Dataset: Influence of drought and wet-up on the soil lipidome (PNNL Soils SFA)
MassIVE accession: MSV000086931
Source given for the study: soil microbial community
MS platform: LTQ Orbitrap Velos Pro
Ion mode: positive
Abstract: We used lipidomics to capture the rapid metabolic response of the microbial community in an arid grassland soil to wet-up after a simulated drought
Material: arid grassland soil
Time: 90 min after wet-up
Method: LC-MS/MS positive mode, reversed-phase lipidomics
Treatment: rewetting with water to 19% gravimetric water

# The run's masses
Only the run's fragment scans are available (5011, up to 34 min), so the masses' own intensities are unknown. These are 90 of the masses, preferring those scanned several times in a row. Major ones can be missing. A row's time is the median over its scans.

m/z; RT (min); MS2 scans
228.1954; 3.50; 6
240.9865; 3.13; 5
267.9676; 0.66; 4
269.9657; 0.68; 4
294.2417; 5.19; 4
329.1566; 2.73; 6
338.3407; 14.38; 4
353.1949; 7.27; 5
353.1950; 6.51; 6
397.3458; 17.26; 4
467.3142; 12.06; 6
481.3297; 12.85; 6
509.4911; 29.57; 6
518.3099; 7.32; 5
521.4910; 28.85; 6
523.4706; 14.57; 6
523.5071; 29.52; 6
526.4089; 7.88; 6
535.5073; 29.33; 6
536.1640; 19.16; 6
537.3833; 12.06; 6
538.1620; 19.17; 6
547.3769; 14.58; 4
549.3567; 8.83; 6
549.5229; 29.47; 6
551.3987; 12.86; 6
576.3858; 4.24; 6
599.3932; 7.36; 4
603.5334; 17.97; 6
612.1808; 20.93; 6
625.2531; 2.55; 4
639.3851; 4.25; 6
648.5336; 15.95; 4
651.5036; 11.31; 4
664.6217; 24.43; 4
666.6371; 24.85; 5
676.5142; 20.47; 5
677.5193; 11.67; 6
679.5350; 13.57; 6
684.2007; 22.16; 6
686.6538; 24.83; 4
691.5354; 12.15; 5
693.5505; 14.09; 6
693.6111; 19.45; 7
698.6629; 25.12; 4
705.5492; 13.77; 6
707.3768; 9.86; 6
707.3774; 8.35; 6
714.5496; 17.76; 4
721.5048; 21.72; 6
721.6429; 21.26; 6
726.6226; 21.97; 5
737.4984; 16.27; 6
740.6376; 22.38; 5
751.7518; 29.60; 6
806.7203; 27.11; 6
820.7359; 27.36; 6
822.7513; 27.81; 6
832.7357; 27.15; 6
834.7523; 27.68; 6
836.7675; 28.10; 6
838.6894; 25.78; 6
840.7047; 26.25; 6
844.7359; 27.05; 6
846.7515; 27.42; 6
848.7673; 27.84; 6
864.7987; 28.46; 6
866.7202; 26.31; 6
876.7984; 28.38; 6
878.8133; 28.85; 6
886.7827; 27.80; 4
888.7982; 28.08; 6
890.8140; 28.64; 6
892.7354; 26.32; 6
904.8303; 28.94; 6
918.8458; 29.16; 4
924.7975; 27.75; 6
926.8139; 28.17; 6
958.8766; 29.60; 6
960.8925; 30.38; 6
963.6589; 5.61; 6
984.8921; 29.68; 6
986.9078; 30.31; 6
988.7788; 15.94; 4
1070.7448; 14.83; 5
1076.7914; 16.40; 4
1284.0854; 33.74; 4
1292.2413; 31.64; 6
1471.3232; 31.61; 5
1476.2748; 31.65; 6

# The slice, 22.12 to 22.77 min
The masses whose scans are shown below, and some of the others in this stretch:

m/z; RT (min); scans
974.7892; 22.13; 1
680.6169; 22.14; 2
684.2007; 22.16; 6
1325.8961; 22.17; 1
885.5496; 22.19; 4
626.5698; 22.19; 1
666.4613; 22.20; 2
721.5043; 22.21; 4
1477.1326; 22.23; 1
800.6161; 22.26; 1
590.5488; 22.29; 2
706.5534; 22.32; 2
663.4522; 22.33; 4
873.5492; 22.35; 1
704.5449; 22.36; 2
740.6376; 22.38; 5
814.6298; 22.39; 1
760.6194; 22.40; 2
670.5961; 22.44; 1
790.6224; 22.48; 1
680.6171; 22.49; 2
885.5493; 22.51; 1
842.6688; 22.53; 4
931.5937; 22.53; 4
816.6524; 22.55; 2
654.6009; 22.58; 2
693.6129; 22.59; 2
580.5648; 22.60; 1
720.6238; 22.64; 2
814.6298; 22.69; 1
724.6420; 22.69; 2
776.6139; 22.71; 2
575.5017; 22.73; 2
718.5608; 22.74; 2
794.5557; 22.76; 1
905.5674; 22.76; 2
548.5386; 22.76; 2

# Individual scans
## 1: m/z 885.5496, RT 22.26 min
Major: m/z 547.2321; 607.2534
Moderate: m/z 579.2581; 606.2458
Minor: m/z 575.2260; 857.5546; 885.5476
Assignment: Tentatively Pheophytin-b, C=Cc1c(C)c2cc3nc(c4c5[nH]c(cc6nc(cc1[nH]2)C(C=O)=C6CC)c(C)c5C(=O)C4C(=O)OC)C(CCC(=O)OCC=C(C)CCCC(C)CCCC(C)CCCC(C)C)C3C or a related isomer (C55H72N4O6, [M+H]+).
Fragment ions: 547.2321 C33H31N4O4+; 579.2581 C34H35N4O5+; 606.2458 C35H34N4O6+•; 607.2534 C35H35N4O6+; 857.5546 C54H73N4O5+ loss of CO; 885.5476 C55H73N4O6+ (precursor)

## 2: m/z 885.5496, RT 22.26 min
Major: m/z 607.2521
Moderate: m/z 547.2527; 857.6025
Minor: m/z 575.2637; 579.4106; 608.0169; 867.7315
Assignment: C55H73N4O6+; most likely C55H72N4O6 as [M+H]+. No structure assigned.
Fragment ions: 547.2527 C30H35N4O6+; 607.2521 C35H35N4O6+
Chance of each structure for C55H72N4O6 [M+H]+: Pheophytin-b, C=Cc1c(C)c2cc3nc(c4c5[nH]c(cc6nc(cc1[nH]2)C(C=O)=C6CC)c(C)c5C(=O)C4C(=O)OC)C(CCC(=O)OCC=C(C)CCCC(C)CCCC(C)CCCC(C)C)C3C, p=0.17; C=Cc1c(C=O)c2cc3nc(c4c5[nH]c(cc6nc(cc1[nH]2)C(C)=C6CC)c(C)c5C(O)=C4C(=O)OC)C(CCC(=O)OCC=C(C)CCCC(C)CCCC(C)CCCC(C)C)C3C, p=0.07; C=CC1=C(C)c2cc3[nH]c(c4c5nc(cc6[nH]c(cc1n2)c(C=O)c6CC)C(C)=C5C(=O)C4C(=O)OC)C(CCC(=O)OCC=C(C)CCCC(C)CCCC(C)CCCC(C)C)C3C, p=0.06; C=CC1=C(C)c2cc3[nH]c(c4c5[nH]c(cc6nc(cc1n2)C(C=O)=C6CC)c(C)c5C(O)=C4C(=O)OC)C(CCC(=O)OCC=C(C)CCCC(C)CCCC(C)CCCC(C)C)C3C, p=0.04; CCC1=C(C)c2cc3[nH]c(cc4nc(c5c6[nH]c(cc1n2)c(C)c6C(O)=C5C(=O)OC)C(CCC(=O)OCC=C(C)CCCC(C)CCCC(C)CCCC(C)C)=C4C)c(C)c3C(C)=O, p=0.04; something else, p=0.62

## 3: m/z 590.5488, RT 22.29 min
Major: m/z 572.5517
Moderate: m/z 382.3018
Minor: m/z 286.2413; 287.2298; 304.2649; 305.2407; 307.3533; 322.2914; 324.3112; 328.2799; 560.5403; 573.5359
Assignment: Composition C38H72NO3+; not identified further. A better scan would help confirm this. Some main peaks are unassigned, so the spectrum may be mixed.

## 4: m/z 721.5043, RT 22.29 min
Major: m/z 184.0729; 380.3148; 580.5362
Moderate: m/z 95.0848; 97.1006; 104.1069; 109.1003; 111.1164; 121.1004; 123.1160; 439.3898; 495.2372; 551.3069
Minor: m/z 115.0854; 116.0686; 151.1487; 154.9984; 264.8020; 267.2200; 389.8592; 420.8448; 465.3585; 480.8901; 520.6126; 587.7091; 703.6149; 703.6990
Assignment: Fragments with one fitting formula: 123.1160 C9H15+, 121.1004 C9H13+, 111.1164 C8H15+, 109.1003 C8H13+, 104.1069 C5H14NO+, 97.1006 C7H13+, 95.0848 C7H11+. Possible markers: 104.1069 (choline).

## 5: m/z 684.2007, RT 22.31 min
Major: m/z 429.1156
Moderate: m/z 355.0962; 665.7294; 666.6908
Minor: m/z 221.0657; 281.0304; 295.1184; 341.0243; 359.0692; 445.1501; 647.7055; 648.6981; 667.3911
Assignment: Reads as siloxane background ion. A better scan would help confirm this.

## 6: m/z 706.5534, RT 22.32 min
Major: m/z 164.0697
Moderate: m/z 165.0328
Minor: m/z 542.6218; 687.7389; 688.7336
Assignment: Tentative formulas, best first: C49H72NO2+, score 0.30.

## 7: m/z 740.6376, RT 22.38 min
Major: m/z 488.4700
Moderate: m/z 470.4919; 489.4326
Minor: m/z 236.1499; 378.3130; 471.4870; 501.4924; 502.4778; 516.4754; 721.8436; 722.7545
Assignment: Composition C44H86NO7+; not identified further. A better scan would help confirm this.

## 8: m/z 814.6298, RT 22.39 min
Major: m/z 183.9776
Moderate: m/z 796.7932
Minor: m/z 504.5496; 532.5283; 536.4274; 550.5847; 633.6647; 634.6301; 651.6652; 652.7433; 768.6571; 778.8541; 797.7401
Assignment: Tentative composition C46H89NO8P+. A better scan would help confirm this.

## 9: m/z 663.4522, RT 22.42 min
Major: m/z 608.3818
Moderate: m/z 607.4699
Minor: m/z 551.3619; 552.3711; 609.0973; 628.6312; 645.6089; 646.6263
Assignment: Tentative composition C42H64O4P+. A better scan would help confirm this. Some main peaks are unassigned, so the spectrum may be mixed.

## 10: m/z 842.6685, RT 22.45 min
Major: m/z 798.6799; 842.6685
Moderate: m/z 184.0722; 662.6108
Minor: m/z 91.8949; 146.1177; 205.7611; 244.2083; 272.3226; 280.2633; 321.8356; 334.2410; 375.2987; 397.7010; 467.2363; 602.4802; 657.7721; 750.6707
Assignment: Losses from the precursor: CO2 to 798.6799. Fragments with one fitting formula: 146.1177 C7H16NO2+.

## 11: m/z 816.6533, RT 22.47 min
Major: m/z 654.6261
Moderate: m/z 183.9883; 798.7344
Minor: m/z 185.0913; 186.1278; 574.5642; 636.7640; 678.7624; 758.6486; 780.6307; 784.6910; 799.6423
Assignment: Tentative composition C46H90NO10+. A better scan would help confirm this.

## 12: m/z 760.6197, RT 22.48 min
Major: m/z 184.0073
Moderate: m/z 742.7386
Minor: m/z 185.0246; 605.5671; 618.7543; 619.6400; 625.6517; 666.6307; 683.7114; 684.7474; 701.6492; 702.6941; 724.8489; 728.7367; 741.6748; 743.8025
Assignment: Tentative composition C43H87NO7P+. A better scan would help confirm this.

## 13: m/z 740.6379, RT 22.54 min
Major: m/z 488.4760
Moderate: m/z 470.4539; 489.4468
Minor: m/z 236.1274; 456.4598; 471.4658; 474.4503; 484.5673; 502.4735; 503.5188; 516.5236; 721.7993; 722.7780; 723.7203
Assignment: Composition C44H86NO7+; not identified further. A better scan would help confirm this.

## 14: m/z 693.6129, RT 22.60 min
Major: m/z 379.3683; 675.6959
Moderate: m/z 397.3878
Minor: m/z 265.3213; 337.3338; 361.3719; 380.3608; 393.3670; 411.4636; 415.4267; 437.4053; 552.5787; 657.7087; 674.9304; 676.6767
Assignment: Tentative composition C42H81N2O5+. A better scan would help confirm this.

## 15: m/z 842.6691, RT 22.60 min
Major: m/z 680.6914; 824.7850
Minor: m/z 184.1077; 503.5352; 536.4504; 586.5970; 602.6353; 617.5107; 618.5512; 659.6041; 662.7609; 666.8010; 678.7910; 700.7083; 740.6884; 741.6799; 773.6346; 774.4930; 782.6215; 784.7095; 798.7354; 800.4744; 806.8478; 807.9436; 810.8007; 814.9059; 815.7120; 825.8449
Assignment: C48H92NO10+; most likely C48H91NO10 as [M+H]+. No structure assigned. A better scan would help confirm this.
Fragment ions: 680.6914 C44H90NO3+

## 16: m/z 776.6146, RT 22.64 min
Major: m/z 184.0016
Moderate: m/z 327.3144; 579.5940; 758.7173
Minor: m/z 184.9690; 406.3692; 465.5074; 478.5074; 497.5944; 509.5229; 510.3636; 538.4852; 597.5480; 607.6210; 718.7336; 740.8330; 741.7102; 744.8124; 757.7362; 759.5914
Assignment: Tentative composition C43H87NO8P+. A better scan would help confirm this.

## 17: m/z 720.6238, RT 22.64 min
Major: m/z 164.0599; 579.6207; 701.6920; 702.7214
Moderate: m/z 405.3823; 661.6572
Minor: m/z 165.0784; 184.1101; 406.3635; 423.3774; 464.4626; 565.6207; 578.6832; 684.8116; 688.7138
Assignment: Tentative composition C41H87NO6P+. A better scan would help confirm this.

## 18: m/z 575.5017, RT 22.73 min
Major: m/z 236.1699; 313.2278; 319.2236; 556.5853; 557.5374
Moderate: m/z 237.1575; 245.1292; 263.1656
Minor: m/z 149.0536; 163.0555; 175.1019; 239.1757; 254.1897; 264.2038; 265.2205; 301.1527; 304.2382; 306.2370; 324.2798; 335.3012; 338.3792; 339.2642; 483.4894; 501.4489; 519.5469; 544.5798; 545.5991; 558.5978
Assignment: Composition C37H67O4+; not identified further. A better scan would help confirm this. Some main peaks are unassigned, so the spectrum may be mixed.

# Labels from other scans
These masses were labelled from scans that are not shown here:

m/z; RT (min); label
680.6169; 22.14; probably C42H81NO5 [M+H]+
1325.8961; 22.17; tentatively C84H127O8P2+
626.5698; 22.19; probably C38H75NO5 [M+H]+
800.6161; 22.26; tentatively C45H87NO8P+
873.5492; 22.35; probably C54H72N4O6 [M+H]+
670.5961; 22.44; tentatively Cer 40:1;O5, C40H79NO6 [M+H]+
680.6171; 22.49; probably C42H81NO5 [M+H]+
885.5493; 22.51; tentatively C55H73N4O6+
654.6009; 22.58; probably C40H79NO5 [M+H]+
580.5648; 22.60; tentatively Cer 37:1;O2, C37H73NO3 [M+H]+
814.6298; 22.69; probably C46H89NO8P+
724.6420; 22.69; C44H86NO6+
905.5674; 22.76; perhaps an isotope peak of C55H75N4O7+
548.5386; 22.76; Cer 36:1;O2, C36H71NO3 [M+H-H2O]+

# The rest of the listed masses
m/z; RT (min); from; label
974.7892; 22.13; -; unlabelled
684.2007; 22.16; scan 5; probably a siloxane background ion
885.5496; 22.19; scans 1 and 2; tentatively Pheophytin-b or an isomer, C55H72N4O6 [M+H]+
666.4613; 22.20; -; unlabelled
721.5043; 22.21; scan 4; unlabelled
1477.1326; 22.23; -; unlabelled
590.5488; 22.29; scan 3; probably C38H72NO3+ (the spectrum may be mixed)
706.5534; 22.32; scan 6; unlabelled
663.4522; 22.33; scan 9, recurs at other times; tentatively C42H64O4P+ (the spectrum may be mixed) (perhaps background, or a peak's tail)
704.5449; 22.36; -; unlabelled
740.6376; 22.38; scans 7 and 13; probably C44H86NO7+
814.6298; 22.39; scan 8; tentatively C46H89NO8P+
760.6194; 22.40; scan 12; tentatively C43H87NO7P+
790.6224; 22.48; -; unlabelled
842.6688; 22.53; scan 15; probably C48H91NO10 [M+H]+
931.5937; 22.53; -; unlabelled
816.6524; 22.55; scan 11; tentatively C46H90NO10+
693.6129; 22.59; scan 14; tentatively C42H81N2O5+
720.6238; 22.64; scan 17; tentatively C41H87NO6P+
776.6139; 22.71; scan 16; tentatively C43H87NO8P+
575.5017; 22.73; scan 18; probably C37H67O4+ (the spectrum may be mixed)
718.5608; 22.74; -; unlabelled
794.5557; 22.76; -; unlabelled